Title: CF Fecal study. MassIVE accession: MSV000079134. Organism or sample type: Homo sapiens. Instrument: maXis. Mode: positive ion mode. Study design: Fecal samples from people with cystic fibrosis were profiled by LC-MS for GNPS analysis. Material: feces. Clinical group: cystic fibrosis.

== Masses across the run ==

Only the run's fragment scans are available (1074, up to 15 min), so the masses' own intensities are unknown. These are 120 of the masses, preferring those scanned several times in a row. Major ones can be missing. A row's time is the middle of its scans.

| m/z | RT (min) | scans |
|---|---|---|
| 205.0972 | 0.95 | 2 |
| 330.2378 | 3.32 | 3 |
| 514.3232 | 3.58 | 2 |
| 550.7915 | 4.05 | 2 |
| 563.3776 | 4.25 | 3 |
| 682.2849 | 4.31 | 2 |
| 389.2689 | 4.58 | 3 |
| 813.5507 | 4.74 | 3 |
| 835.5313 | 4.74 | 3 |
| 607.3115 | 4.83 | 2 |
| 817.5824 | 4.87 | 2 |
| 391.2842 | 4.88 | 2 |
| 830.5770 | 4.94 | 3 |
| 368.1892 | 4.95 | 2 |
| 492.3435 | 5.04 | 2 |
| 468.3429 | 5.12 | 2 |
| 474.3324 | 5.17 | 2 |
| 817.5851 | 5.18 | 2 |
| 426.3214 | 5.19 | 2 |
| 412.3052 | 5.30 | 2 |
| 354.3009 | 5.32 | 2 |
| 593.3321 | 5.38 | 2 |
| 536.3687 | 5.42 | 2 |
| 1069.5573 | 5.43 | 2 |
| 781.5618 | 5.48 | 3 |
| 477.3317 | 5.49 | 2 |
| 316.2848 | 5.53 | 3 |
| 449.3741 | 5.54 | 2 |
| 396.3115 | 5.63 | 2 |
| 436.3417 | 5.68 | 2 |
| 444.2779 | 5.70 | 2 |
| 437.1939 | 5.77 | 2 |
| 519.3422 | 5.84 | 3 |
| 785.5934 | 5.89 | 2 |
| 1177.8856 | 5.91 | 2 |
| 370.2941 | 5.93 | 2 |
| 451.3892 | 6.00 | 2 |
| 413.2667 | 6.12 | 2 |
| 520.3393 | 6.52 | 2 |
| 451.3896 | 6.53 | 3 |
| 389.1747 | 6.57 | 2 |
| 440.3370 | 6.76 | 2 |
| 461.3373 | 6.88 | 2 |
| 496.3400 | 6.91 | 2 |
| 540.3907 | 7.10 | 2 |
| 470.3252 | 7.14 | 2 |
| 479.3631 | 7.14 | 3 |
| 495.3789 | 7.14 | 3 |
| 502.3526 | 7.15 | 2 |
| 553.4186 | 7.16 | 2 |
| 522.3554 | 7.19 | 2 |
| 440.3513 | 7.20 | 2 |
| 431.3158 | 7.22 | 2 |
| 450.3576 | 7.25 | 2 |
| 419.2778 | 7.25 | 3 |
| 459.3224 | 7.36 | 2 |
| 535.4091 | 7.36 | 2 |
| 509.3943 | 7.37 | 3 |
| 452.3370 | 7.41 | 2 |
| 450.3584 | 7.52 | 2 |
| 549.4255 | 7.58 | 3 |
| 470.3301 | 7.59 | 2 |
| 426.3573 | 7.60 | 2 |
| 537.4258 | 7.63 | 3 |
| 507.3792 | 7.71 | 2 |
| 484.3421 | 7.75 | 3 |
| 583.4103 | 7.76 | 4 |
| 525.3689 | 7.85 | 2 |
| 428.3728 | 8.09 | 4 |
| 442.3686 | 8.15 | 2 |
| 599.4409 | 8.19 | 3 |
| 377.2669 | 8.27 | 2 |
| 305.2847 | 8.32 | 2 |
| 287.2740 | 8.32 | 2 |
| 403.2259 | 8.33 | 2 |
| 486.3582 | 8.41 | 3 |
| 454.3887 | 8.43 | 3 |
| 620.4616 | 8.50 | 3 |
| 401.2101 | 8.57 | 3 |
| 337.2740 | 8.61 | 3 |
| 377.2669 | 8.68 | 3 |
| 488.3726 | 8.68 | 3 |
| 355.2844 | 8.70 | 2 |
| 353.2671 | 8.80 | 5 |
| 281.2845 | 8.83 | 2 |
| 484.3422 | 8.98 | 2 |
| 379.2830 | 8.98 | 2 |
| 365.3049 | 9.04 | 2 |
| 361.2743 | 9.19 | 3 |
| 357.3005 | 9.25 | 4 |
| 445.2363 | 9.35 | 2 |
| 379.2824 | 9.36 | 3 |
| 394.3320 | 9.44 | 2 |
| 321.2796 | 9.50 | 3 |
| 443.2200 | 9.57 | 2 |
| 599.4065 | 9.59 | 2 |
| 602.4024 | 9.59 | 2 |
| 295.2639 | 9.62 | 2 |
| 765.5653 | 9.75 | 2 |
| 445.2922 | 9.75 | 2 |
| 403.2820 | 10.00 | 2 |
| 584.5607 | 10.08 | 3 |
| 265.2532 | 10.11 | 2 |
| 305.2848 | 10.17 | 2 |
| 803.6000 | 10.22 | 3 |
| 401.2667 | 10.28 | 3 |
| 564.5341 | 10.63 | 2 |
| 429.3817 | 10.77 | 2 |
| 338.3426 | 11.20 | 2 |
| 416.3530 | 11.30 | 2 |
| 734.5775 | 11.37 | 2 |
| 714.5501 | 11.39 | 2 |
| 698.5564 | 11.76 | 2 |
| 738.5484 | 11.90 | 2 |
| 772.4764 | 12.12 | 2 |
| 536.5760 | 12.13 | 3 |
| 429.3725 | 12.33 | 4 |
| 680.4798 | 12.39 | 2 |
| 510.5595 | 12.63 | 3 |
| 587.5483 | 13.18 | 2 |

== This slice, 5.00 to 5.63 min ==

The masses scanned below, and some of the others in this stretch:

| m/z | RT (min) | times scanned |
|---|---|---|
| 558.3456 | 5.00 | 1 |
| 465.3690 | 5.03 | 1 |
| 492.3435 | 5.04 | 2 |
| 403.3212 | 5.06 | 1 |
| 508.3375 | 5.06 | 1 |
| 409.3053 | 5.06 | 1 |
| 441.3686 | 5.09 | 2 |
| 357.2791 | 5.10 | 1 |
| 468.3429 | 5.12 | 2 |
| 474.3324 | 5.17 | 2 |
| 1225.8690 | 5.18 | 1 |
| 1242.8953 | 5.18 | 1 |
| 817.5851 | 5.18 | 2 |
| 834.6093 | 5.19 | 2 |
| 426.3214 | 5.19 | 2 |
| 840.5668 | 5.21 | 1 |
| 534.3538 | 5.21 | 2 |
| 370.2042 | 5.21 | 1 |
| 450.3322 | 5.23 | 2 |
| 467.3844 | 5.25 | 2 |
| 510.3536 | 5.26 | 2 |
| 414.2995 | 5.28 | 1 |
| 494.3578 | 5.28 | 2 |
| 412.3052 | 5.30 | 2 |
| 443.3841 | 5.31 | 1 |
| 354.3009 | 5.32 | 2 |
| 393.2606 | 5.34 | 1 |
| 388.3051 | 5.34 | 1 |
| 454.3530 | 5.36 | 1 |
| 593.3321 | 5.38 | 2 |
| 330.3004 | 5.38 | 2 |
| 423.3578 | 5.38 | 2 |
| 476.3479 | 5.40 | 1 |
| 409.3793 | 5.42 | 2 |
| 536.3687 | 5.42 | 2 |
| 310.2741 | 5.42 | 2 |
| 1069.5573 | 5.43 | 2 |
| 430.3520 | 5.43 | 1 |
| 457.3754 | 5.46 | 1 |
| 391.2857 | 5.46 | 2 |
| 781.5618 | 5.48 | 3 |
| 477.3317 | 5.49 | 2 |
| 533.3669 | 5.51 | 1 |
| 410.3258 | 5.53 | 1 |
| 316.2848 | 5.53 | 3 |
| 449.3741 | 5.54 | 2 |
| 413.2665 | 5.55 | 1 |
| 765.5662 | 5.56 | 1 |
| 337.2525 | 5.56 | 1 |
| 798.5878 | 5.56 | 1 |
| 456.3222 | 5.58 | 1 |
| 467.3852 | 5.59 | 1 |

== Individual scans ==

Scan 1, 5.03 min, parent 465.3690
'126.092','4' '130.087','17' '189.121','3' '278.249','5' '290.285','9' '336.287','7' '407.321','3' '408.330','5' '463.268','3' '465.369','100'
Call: Low-mass fragments fit 126.092 C7H12NO+. No confident formula. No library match.

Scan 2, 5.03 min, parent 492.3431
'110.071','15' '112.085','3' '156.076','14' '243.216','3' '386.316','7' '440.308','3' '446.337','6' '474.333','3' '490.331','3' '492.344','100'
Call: Mass differences fit H2O to 474.333, CH2O2 to 446.337. Ion formula probably C27H46N3O5+.

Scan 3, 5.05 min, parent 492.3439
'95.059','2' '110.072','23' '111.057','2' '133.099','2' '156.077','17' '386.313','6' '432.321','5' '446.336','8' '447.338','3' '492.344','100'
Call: Composition C27H46N3O5+; not identified further. Class: Carboxylic acids and derivatives.

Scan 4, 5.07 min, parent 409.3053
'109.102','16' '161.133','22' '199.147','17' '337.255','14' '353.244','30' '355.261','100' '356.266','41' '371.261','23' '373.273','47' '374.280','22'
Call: Mass differences fit C4H8 to 353.244. Low-mass fragments fit 161.133 C12H17+. No confident formula. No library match.

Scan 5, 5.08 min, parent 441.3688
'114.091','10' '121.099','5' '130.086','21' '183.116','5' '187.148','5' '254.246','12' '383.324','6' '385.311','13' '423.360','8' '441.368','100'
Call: Ion formula probably C25H49N2O4+.

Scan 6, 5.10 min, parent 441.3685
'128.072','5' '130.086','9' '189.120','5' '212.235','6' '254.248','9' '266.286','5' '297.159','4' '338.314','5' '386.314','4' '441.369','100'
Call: Ion formula probably C25H49N2O4+.

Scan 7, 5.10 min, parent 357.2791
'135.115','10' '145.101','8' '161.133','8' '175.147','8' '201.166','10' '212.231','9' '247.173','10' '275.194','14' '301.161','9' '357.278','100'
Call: Composition C24H37O2+; not identified further.

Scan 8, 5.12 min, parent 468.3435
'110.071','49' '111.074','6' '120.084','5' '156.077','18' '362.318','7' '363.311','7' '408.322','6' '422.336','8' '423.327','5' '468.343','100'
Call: Mass differences fit CH2O2 to 422.336, C2H4O2 to 408.322. Low-mass fragments fit 110.071 C5H8N3+. Candidate ion formulas, none certain: C25H46N3O5+ 0.67. If right, neutral C25H45N3O5, [M+H]+. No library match.

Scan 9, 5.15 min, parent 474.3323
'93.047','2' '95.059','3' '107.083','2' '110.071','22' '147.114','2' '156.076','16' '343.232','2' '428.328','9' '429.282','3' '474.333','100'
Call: Peaks explained: 428.328 C26H42N3O2+, 156.076 C6H10N3O2+, 110.071 C5H8N3+. Composition C27H44N3O4+; not identified further. Class: Carboxylic acids and derivatives.

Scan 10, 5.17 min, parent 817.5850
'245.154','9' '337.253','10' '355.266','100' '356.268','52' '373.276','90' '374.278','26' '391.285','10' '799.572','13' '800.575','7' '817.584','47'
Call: Mass differences fit H2O to 799.572. Composition C48H81O10+; not identified further. A better scan would help confirm this.

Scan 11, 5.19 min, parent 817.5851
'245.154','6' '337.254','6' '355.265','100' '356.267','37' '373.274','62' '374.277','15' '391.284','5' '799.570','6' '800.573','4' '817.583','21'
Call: Composition C48H81O10+; not identified further.

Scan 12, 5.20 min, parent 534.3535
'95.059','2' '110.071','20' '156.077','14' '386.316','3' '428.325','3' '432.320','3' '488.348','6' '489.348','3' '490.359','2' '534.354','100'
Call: Mass differences fit CH2O2 to 488.348. Low-mass fragments fit 156.077 C6H10N3O2+, 110.071 C5H8N3+. No confident formula. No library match.

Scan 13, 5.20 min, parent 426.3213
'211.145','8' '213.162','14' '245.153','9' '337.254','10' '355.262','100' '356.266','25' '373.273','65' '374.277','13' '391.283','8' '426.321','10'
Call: Likely cholic acid, CC(CCC(=O)O)C1CCC2C3C(O)CC4CC(O)CCC4(C)C3CC(O)C12C or a close isomer (C24H40O5, [M+NH4]+). Class: Steroids and steroid derivatives. A better scan would help confirm this.
Chance of each structure for C24H40O5 [M+NH4]+:
- cholic acid, CC(CCC(=O)O)C1CCC2C3C(O)CC4CC(O)CCC4(C)C3CC(O)C12C 33%
- Muricholic acid, CC(CCC(=O)O)C1CCC2C3C(O)C(O)C4CC(O)CCC4(C)C3CCC12C 14%
- 1,3,12-Trihydroxycholan-24-oic acid, CC(CCC(=O)O)C1CCC2C3CCC4CC(O)CC(O)C4(C)C3CC(O)C12C 4%
- avicholic acid, CC(CCC(=O)O)C1C(O)CC2C3C(O)CC4CC(O)CCC4(C)C3CCC21C 4%
- 6a,12a-Dihydroxylithocholic acid, CC(CCC(=O)O)C1CCC2C3CC(O)C4CC(O)CCC4(C)C3CC(O)C12C 3%
- not listed 42%

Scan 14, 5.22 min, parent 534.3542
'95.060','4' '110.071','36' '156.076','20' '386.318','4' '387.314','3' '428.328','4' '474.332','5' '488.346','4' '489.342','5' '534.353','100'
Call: Mass differences fit C2H4O2 to 474.332. Low-mass fragments fit 156.076 C6H10N3O2+, 110.071 C5H8N3+, 95.060 C5H7N2+. No confident formula. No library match.

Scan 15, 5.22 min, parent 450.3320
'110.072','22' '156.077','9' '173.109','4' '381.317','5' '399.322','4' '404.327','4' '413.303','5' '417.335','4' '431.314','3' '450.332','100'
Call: Mass differences fit CH2O2 to 404.327. Fragments: 404.327 C24H42N3O2+, 156.077 C6H10N3O2+, 110.072 C5H8N3+. Likely CCCCCCCCCCCCCCCC(=O)CCC(=O)NC(Cc1cnc[nH]1)C(=O)O or a close isomer (C25H43N3O4, [M+H]+).

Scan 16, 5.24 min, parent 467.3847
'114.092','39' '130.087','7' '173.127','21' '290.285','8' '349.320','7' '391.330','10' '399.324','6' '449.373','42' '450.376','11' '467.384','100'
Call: Mass differences fit H2O to 449.373. Low-mass fragments fit 114.092 C6H12NO+. No confident formula. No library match.

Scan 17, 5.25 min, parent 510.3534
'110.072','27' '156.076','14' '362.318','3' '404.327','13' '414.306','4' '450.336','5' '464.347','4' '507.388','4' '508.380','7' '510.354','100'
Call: Mass differences fit CH2O2 to 464.347. Low-mass fragments fit 156.076 C6H10N3O2+. Candidate ion formulas, none certain: C27H48N3O6+ 0.42. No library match.

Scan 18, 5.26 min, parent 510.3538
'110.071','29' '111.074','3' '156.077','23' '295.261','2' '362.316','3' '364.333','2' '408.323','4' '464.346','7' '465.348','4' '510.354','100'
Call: Ion formula probably C27H48N3O6+.

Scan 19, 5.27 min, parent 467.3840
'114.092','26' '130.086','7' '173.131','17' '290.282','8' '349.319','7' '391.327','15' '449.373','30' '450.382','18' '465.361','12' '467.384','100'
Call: Mass differences fit H2O to 449.373. Ion formula probably C27H51N2O4+.

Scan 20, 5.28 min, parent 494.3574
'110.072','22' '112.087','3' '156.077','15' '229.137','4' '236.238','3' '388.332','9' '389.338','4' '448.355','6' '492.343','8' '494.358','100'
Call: Candidate ion formulas, none certain: C27H48N3O5+ 0.14. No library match.

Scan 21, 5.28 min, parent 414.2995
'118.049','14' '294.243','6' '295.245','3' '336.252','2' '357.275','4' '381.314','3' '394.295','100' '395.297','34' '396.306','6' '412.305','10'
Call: Ion formula probably C26H40NO3+. A better scan would help confirm this. Much of the strong signal is not assigned to this ion.

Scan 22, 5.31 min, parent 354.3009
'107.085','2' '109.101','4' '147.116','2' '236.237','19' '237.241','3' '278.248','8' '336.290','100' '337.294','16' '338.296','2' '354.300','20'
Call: Likely formula C21H39NO3 ([M+H]+, ion C21H40NO3+).

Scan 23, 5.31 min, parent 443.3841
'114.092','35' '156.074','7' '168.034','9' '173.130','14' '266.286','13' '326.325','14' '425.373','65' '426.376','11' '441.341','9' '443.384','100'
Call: Mass differences fit H2O to 425.373. Fragments: 425.373 C25H49N2O3+, 114.092 C6H12NO+. Ion formula probably C25H51N2O4+.

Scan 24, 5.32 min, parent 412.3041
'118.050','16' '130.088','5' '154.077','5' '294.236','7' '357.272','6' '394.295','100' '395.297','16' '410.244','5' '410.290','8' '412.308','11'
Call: Likely formula C23H41NO5 ([M+H]+, ion C23H42NO5+).

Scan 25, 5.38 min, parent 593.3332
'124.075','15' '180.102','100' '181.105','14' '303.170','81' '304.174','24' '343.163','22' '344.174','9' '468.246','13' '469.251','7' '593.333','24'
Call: Tentatively Urobilinogen, CCC1=C(C)C(Cc2[nH]c(Cc3[nH]c(CC4NC(=O)C(C)=C4CC)c(C)c3CCC(=O)O)c(CCC(=O)O)c2C)NC1=O (C33H44N4O6, [M+H]+). Class: Tetrapyrroles and derivatives.
Chance of each structure for C33H44N4O6 [M+H]+:
- Urobilinogen, CCC1=C(C)C(Cc2[nH]c(Cc3[nH]c(CC4NC(=O)C(C)=C4CC)c(C)c3CCC(=O)O)c(CCC(=O)O)c2C)NC1=O 68%
- CCC1=C(C)C(Cc2[nH]c(Cc3[nH]c(CC4NC(=O)C(CC)=C4C)c(C)c3CCC(=O)O)c(CCC(=O)O)c2C)NC1=O 6%
- not listed 26%

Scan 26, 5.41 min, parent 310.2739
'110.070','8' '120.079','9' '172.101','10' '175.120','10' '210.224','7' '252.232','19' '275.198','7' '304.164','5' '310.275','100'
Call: Composition C19H36NO2+; not identified further.

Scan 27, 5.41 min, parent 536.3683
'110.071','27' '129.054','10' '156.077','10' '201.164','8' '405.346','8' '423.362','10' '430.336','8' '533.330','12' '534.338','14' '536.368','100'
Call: Low-mass fragments fit 110.071 C5H8N3+. No confident formula. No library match.

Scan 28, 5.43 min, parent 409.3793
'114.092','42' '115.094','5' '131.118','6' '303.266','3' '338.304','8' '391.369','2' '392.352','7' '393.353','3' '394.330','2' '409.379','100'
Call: Mass differences fit NH3 to 392.352. Candidate ion formulas, none certain: C25H49N2O2+ 0.96. If right, neutral C25H48N2O2, [M+H]+. Under C25H49N2O2+: assigned product ions: 392.352 C25H46NO2+, 338.304 C21H40NO2+, 114.092 C6H12NO+. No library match.

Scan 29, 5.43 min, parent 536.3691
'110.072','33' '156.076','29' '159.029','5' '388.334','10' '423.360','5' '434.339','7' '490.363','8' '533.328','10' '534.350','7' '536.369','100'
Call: Mass differences fit CH2O2 to 490.363. Low-mass fragments fit 156.076 C6H10N3O2+. No confident formula. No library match.

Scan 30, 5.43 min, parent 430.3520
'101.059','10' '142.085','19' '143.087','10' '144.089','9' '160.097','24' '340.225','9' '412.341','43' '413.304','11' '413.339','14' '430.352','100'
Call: Mass differences fit H2O to 412.341. Ion formula probably C24H48NO5+.

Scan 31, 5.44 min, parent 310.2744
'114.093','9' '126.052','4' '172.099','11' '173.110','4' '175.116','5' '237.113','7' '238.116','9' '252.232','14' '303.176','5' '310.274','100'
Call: Composition C19H36NO2+; not identified further.

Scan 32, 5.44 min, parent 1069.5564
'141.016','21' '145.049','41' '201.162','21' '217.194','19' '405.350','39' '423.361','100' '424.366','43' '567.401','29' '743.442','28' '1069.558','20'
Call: Tentatively Soyasaponin bg, CC1=C(O)C(=O)CC(OC2CC(C)(C)CC3C4=CCC5C6(C)CCC(OC7OC(C(=O)O)C(O)C(O)C7OC7OC(CO)C(O)C(O)C7OC7OC(C)C(O)C(O)C7O)C(C)(CO)C6CCC5(C)C4(C)CCC23C)O1 or a related isomer (C54H84O21, [M+H]+). A better scan would help confirm this.

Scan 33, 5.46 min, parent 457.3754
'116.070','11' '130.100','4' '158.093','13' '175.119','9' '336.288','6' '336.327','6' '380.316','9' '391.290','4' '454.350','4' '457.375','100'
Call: Composition C24H49N4O4+; not identified further. Class: Carboxylic acids and derivatives.

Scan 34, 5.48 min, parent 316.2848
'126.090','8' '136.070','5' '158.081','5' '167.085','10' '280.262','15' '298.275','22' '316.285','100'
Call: Composition C18H38NO3+; not identified further.

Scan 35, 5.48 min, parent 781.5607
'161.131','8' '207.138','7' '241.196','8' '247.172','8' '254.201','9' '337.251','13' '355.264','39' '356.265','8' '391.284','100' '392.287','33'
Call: Composition C48H77O8+; not identified further. A better scan would help confirm this.

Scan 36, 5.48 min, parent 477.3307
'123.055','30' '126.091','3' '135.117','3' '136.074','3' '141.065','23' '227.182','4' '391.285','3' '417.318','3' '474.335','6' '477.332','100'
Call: Ion formula probably C27H45N2O5+. A better scan would help confirm this.

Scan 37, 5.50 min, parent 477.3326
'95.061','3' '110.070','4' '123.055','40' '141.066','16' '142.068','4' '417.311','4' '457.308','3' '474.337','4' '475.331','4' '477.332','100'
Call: Mass differences fit C2H4O2 to 417.311. Ion formula probably C27H45N2O5+.

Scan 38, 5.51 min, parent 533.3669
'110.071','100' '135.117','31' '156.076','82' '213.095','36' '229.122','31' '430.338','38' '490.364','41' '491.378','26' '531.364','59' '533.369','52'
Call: Low-mass fragments fit 156.076 C6H10N3O2+, 135.117 C10H15+, 110.071 C5H8N3+. No confident formula. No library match.

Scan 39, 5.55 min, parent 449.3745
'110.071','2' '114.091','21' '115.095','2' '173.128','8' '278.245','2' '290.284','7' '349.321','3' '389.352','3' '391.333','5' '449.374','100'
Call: Mass differences fit C2H4O2 to 389.352. Assigned ions: 391.333 C24H43N2O2+, 389.352 C25H45N2O+, 349.321 C22H41N2O+, 290.284 C20H36N+, 173.128 C8H17N2O2+, 114.091 C6H12NO+. Ion formula probably C27H49N2O3+.

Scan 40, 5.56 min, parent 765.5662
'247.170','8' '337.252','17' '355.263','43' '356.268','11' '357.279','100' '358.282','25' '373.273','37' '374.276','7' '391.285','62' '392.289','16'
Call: Ion formula probably C48H77O7+.

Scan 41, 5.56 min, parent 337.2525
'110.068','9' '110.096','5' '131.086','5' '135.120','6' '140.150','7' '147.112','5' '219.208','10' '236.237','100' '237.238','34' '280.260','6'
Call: Ion formula probably C24H33O+. This ion alone may not settle the call. Much of the strong signal is not assigned to this ion.

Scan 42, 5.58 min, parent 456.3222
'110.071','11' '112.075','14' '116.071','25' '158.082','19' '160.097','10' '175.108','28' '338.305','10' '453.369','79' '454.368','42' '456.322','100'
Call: Low-mass fragments fit 160.097 C7H14NO3+, 158.082 C7H12NO3+, 116.071 C5H10NO2+, 110.071 C5H8N3+. No confident formula. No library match.

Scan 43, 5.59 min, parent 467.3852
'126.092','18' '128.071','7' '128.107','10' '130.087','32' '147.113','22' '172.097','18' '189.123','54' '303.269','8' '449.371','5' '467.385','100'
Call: Fragments: 189.123 C8H17N2O3+, 172.097 C8H14NO3+, 147.113 C6H15N2O2+, 130.087 C6H12NO2+. Likely formula C27H50N2O4 ([M+H]+, ion C27H51N2O4+).

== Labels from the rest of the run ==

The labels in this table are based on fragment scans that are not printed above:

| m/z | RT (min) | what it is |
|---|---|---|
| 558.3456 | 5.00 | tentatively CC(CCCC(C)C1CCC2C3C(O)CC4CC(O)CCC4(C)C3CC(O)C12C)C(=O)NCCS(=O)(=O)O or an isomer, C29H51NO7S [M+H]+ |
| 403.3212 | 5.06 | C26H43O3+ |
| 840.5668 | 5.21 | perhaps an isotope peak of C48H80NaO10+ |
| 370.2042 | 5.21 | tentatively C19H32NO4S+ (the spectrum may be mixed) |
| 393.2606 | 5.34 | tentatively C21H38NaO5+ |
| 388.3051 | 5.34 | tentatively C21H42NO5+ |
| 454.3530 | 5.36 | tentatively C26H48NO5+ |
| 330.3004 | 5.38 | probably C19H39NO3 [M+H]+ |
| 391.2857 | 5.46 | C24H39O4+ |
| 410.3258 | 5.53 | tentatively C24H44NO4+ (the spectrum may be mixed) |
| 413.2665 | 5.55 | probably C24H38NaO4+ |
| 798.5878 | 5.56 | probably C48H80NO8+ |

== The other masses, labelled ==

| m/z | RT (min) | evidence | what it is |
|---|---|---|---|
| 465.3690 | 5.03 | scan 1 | unassigned |
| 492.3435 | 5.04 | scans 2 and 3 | tentatively C27H46N3O5+ |
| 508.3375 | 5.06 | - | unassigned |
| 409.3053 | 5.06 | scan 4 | unassigned |
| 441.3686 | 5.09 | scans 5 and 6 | tentatively C25H49N2O4+ |
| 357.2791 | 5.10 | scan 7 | probably C24H37O2+ |
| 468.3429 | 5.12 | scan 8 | unassigned |
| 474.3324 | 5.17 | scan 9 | C27H44N3O4+ |
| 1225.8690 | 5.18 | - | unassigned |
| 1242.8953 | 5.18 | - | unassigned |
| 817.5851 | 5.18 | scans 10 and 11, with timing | probably [2M+H]+ of the molecule that gives 426.3214 (likely cholic acid or an isomer) |
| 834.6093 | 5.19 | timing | probably [2M+NH4]+ of the molecule that gives 426.3214 (likely cholic acid or an isomer) |
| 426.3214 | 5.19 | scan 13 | likely cholic acid or an isomer, C24H40O5 [M+NH4]+ |
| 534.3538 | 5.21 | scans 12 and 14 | unassigned |
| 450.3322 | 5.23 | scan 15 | likely CCCCCCCCCCCCCCCC(=O)CCC(=O)NC(Cc1cnc[nH]1)C(=O)O or an isomer, C25H43N3O4 [M+H]+ |
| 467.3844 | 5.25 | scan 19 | tentatively C27H51N2O4+ |
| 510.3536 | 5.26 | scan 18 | tentatively C27H48N3O6+ |
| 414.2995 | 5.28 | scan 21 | tentatively C26H40NO3+ (the spectrum may be mixed) |
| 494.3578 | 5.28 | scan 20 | unassigned |
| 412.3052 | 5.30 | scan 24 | probably C23H41NO5 [M+H]+ |
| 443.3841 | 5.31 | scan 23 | tentatively C25H51N2O4+ |
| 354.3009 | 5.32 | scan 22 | probably C21H39NO3 [M+H]+ |
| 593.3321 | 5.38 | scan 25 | tentatively Urobilinogen, C33H44N4O6 [M+H]+ |
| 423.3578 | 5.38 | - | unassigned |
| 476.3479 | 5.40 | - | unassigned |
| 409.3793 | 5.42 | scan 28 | unassigned |
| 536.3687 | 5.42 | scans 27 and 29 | unassigned |
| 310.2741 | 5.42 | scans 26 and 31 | probably C19H36NO2+ |
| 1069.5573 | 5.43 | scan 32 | tentatively Soyasaponin bg or an isomer, C54H84O21 [M+H]+ |
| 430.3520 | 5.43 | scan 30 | tentatively C24H48NO5+ |
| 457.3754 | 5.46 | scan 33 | C24H49N4O4+ |
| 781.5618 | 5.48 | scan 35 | probably C48H77O8+ |
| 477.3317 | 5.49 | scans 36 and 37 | tentatively C27H45N2O5+ |
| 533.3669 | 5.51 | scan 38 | unassigned |
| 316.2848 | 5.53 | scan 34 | probably C18H38NO3+ |
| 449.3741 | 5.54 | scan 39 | tentatively C27H49N2O3+ |
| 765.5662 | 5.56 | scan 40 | tentatively C48H77O7+ |
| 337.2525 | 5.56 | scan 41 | tentatively C24H33O+ (the spectrum may be mixed) |
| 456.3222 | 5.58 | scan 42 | unassigned |
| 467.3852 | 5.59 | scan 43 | probably C27H50N2O4 [M+H]+ |

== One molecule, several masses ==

- At 5.19 min, 3 masses probably come from one molecule, likely cholic acid or an isomer (C24H40O5): 426.3214 [M+NH4]+, 817.5851 [2M+H]+ and 834.6093 [2M+NH4]+.